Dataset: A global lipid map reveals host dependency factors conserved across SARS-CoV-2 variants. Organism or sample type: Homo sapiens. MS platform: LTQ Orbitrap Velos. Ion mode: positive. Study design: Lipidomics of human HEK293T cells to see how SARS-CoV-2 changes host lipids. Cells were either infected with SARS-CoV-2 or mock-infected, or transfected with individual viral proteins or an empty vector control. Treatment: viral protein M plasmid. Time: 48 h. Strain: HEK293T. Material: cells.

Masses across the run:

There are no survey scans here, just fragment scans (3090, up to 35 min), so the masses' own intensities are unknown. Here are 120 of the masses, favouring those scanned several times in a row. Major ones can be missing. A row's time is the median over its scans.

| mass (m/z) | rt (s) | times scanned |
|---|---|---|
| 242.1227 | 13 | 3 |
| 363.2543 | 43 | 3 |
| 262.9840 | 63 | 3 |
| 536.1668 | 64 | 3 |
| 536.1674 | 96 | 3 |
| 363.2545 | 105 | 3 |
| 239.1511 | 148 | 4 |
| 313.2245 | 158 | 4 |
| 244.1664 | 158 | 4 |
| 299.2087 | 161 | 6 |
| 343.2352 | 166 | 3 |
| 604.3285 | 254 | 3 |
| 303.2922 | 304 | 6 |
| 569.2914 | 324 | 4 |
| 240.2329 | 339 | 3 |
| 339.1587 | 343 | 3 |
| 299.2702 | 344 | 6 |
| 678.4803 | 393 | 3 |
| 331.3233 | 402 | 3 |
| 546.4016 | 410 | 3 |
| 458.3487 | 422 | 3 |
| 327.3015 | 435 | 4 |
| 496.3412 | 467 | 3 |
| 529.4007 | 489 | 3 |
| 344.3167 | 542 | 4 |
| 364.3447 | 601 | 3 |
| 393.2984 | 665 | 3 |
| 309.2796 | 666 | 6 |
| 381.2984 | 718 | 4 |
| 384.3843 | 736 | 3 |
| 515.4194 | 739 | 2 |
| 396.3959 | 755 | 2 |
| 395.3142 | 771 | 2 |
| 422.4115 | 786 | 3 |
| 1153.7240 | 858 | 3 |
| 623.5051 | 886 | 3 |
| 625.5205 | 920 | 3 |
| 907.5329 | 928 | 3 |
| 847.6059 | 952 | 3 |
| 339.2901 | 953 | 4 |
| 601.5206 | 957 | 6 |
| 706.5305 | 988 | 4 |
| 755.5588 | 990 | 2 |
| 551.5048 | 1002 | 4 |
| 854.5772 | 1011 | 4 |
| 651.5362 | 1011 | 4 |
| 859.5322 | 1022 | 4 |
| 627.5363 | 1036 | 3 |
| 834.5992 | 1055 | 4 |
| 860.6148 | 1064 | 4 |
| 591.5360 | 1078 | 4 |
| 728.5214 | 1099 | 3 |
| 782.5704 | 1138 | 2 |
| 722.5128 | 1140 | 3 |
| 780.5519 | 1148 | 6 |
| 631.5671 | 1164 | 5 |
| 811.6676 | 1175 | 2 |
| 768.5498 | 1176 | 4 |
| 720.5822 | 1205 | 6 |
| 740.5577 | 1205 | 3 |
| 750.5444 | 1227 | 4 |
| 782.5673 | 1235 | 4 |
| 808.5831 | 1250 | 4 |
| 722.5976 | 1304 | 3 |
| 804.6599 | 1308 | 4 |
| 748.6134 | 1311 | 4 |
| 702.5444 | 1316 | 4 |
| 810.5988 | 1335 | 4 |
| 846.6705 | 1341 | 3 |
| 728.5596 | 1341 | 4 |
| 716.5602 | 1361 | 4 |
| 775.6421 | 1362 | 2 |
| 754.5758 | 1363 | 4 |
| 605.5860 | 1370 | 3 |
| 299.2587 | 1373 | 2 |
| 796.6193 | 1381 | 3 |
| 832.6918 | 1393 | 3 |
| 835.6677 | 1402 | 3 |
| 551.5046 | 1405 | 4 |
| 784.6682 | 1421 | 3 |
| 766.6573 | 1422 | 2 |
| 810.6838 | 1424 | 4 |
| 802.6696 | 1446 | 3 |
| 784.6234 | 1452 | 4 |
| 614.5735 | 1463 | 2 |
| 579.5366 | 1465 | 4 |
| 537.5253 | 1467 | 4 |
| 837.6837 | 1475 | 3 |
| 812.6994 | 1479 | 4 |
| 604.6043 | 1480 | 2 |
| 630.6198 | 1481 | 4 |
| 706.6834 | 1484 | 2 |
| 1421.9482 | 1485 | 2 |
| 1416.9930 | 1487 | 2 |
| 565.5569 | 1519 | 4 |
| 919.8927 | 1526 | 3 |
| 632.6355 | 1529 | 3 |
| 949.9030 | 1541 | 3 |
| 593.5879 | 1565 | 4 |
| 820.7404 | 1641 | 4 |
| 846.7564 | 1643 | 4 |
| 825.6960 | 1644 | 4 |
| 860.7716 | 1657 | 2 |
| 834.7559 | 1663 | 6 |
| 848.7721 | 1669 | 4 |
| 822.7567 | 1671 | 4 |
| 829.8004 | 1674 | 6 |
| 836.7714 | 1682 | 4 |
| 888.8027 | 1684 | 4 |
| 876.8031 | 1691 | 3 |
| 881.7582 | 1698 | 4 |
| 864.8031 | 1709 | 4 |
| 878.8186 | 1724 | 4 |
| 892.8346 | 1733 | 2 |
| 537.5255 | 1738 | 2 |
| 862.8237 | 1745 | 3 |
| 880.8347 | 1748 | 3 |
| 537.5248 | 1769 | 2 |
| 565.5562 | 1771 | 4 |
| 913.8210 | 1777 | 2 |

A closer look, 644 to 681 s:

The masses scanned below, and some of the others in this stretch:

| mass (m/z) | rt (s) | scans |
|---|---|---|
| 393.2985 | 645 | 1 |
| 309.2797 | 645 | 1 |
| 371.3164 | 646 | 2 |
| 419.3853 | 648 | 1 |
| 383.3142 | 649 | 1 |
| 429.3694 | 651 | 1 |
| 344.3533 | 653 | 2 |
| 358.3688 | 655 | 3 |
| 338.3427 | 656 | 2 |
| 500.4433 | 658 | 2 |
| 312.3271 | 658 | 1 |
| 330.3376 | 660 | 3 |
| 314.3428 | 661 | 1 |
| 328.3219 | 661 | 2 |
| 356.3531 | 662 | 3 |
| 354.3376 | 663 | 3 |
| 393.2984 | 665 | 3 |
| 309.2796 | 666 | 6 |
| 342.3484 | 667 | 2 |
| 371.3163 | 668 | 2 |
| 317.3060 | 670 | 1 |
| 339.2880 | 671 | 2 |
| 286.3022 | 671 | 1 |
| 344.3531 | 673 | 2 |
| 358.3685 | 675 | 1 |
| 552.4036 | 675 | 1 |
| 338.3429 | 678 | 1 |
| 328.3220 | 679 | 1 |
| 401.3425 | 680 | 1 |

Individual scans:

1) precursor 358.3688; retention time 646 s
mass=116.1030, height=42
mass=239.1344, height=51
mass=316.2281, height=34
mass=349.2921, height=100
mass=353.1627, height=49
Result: Ion formula C22H48NO2+; adduct and structure open.

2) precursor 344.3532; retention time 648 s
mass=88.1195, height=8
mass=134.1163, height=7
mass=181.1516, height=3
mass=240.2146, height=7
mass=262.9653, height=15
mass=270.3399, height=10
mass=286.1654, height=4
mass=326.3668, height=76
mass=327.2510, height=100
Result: Ion formula probably C21H46NO2+. Much of the strong signal is not assigned to this ion.

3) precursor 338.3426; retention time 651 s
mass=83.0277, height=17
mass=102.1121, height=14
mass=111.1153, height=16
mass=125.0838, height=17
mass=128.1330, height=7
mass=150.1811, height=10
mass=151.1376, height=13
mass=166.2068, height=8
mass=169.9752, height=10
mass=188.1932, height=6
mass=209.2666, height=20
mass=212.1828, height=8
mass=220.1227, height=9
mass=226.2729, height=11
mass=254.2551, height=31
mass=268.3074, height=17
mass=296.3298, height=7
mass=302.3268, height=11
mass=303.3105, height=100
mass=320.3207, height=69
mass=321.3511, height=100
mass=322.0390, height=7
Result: Ion formula probably C22H44NO+. A better scan would help confirm this. Much of the strong signal is not assigned to this ion.

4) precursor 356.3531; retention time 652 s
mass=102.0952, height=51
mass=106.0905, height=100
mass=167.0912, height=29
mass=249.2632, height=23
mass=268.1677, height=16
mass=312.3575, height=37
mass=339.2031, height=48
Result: Ion formula probably C22H46NO2+. Much of the strong signal is not assigned to this ion.

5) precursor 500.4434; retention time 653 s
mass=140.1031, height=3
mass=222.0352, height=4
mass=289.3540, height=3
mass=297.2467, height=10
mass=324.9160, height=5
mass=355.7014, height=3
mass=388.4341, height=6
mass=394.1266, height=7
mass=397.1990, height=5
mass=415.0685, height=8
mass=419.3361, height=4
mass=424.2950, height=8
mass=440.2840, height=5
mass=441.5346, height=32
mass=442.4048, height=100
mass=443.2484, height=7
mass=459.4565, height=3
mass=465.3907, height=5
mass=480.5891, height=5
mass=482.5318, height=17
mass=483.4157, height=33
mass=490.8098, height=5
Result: Ion formula probably C28H58N3O4+.

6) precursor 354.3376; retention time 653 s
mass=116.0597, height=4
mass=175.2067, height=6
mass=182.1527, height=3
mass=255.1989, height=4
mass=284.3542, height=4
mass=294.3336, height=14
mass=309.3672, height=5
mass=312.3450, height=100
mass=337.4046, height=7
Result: Ion formula C22H44NO2+; adduct and structure open. This ion alone may not settle the call. Much of the strong signal is not assigned to this ion.

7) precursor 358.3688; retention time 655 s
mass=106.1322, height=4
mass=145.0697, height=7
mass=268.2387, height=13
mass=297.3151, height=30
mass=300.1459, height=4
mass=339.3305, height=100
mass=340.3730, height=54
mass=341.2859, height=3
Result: Ion formula C22H48NO2+; adduct and structure open.

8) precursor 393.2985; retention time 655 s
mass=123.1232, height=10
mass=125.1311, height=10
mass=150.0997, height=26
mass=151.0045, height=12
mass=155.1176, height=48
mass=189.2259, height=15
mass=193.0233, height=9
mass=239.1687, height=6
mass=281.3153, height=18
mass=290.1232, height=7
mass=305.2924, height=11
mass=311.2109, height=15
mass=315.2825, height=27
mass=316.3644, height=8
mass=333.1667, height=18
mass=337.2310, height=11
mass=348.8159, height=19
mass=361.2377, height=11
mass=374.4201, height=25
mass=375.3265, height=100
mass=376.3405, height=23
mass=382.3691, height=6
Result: Ion formula probably C22H42NaO4+. This ion alone may not settle the call. Much of the strong signal is not assigned to this ion.

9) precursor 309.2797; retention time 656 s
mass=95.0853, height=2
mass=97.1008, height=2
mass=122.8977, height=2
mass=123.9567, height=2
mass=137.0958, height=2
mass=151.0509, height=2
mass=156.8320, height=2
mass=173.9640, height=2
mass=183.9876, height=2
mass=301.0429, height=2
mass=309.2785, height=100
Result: Assigned product ions: 137.0958 C9H13O+, 97.1008 C7H13+, 95.0853 C7H11+. Likely formula C20H36O2 ([M+H]+, ion C20H37O2+).

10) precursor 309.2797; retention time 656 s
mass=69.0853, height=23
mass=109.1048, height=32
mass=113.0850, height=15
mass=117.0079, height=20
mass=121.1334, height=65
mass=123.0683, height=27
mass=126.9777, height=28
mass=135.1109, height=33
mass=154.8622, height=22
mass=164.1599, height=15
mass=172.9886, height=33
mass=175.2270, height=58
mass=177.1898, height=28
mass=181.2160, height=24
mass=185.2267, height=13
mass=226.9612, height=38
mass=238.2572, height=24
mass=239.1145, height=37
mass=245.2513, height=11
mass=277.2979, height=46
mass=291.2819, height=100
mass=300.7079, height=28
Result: Ion formula probably C20H37O2+. Much of the strong signal is not assigned to this ion.

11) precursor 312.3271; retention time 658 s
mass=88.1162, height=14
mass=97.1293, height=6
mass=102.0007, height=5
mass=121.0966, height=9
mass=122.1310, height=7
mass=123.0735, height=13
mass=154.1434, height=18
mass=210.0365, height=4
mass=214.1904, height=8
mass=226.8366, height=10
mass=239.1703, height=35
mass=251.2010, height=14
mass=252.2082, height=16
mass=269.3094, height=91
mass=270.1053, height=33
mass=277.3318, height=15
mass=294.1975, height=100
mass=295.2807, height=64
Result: Ion formula C20H42NO+; adduct and structure open. A better scan would help confirm this. Much of the strong signal is not assigned to this ion.

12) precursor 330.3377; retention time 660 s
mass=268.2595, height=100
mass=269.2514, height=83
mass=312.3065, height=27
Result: Ion formula probably C20H44NO2+. A better scan would help confirm this. Much of the strong signal is not assigned to this ion.

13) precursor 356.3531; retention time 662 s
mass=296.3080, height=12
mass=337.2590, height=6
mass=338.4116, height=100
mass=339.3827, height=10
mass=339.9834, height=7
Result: Ion formula C22H46NO2+; adduct and structure open. Much of the strong signal is not assigned to this ion.

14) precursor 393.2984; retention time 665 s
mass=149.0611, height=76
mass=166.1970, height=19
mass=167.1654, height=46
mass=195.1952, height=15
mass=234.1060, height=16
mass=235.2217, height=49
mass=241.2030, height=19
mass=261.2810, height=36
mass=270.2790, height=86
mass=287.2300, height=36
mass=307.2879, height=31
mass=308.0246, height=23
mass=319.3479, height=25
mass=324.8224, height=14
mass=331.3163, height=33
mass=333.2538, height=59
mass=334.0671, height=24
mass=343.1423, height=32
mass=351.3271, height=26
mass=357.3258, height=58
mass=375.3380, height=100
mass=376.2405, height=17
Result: Ion formula C22H42NaO4+; adduct and structure open. This ion alone may not settle the call. Much of the strong signal is not assigned to this ion.

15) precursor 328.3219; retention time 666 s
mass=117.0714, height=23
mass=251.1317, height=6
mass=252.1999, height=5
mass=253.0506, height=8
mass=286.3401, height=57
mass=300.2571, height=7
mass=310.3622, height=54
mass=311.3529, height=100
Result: Ion formula C20H42NO2+; adduct and structure open. Much of the strong signal is not assigned to this ion.

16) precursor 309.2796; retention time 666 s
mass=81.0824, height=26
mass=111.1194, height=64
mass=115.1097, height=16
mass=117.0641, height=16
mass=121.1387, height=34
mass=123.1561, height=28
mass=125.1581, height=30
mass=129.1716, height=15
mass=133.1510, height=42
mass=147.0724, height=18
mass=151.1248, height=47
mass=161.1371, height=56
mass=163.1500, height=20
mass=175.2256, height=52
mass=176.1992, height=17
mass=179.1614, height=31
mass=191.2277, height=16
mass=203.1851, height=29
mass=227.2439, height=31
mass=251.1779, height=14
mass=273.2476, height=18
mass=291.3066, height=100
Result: Ion formula probably C20H37O2+. Much of the strong signal is not assigned to this ion.

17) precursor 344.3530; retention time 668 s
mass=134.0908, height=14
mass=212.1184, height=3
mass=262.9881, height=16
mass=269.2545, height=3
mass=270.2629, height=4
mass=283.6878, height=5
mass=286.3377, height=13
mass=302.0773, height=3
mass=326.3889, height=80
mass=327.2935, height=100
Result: Ion formula probably C21H46NO2+. A better scan would help confirm this. Much of the strong signal is not assigned to this ion.

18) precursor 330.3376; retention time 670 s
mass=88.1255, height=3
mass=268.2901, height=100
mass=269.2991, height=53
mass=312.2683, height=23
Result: Ion formula probably C20H44NO2+. Much of the strong signal is not assigned to this ion.

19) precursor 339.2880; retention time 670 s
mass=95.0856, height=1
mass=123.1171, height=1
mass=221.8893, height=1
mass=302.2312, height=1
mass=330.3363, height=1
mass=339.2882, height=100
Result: Ion formula probably C19H40NaO3+. This ion alone may not settle the call.

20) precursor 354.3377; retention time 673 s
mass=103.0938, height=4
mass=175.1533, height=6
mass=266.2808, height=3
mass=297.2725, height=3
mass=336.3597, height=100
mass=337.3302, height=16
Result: Ion formula probably C22H44NO2+. A better scan would help confirm this. Much of the strong signal is not assigned to this ion.

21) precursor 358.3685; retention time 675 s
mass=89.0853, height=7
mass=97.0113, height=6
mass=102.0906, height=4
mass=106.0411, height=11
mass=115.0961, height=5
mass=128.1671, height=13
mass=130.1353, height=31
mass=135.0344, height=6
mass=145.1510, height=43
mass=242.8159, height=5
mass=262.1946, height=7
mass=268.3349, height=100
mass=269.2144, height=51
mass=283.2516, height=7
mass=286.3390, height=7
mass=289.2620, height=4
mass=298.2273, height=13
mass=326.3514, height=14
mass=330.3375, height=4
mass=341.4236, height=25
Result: Ion formula probably C22H48NO2+.

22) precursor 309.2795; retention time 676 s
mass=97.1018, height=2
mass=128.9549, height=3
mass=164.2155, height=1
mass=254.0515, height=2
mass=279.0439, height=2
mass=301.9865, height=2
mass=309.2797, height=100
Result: Likely formula C20H36O2 ([M+H]+, ion C20H37O2+).

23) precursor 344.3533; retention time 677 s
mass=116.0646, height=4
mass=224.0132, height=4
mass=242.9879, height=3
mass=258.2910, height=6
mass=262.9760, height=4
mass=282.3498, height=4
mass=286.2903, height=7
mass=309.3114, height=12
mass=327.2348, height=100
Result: Ion formula probably C21H46NO2+. A better scan would help confirm this. Much of the strong signal is not assigned to this ion.

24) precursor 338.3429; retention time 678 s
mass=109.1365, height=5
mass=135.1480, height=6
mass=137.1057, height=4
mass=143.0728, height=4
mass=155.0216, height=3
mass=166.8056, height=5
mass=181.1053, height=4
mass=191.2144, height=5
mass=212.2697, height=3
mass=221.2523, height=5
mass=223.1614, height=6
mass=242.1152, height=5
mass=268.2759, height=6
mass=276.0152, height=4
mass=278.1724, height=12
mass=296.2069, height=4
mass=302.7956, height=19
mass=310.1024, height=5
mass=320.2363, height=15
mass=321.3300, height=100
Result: Ion formula probably C22H44NO+. A better scan would help confirm this. Much of the strong signal is not assigned to this ion.

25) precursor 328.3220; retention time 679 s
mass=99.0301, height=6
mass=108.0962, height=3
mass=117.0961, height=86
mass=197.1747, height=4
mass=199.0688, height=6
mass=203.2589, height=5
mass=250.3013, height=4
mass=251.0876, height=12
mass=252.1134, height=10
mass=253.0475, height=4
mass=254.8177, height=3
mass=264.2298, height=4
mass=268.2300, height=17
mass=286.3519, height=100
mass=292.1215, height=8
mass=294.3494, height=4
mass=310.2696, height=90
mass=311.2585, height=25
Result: Ion formula probably C20H42NO2+. Much of the strong signal is not assigned to this ion.

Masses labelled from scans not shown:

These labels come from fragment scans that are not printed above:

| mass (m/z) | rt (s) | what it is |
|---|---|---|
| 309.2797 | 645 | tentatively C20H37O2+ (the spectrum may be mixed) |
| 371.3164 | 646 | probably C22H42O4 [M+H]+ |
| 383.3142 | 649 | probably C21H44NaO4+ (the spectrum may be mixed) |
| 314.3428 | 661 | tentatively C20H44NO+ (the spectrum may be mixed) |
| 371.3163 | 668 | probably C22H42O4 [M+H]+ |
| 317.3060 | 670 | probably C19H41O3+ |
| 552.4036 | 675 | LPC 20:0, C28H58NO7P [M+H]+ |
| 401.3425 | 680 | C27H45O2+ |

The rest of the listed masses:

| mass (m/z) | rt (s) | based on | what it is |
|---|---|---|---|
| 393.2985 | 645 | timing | probably [M+Na]+ of the molecule that gives 371.3164 (C22H42O4) |
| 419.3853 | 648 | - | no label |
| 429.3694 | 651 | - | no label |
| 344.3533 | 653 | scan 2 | tentatively C21H46NO2+ (the spectrum may be mixed) |
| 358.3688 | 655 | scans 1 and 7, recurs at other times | probably C22H48NO2+ (perhaps background, or a peak's tail) |
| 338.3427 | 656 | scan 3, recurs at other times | tentatively C22H44NO+ (the spectrum may be mixed) (perhaps background, or a peak's tail) |
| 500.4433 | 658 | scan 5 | tentatively C28H58N3O4+ |
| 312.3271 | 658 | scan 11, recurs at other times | probably C20H42NO+ (the spectrum may be mixed) (perhaps background, or a peak's tail) |
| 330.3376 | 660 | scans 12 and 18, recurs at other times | tentatively C20H44NO2+ (the spectrum may be mixed) (perhaps background, or a peak's tail) |
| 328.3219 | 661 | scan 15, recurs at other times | probably C20H42NO2+ (the spectrum may be mixed) (perhaps background, or a peak's tail) |
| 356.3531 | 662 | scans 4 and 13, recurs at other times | tentatively C22H46NO2+ (the spectrum may be mixed) (perhaps background, or a peak's tail) |
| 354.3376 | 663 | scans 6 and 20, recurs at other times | probably C22H44NO2+ (the spectrum may be mixed) (perhaps background, or a peak's tail) |
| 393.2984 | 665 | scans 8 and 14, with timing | probably [M+Na]+ of the molecule that gives 371.3163 (C22H42O4) |
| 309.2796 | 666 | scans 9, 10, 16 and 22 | probably C20H36O2 [M+H]+ |
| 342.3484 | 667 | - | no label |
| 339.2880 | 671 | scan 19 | tentatively C19H40NaO3+ |
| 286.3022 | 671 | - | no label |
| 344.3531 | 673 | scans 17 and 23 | tentatively C21H46NO2+ (the spectrum may be mixed) |
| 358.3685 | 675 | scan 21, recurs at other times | tentatively C22H48NO2+ (perhaps background, or a peak's tail) |
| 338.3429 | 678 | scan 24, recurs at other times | tentatively C22H44NO+ (the spectrum may be mixed) (perhaps background, or a peak's tail) |
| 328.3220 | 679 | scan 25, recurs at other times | tentatively C20H42NO2+ (the spectrum may be mixed) (perhaps background, or a peak's tail) |

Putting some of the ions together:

- At 646 s, 2 masses probably come from one molecule, C22H42O4: 371.3164 [M+H]+ and 393.2985 [M+Na]+.
- At 668 s, 2 masses probably come from one molecule, C22H42O4: 371.3163 [M+H]+ and 393.2984 [M+Na]+.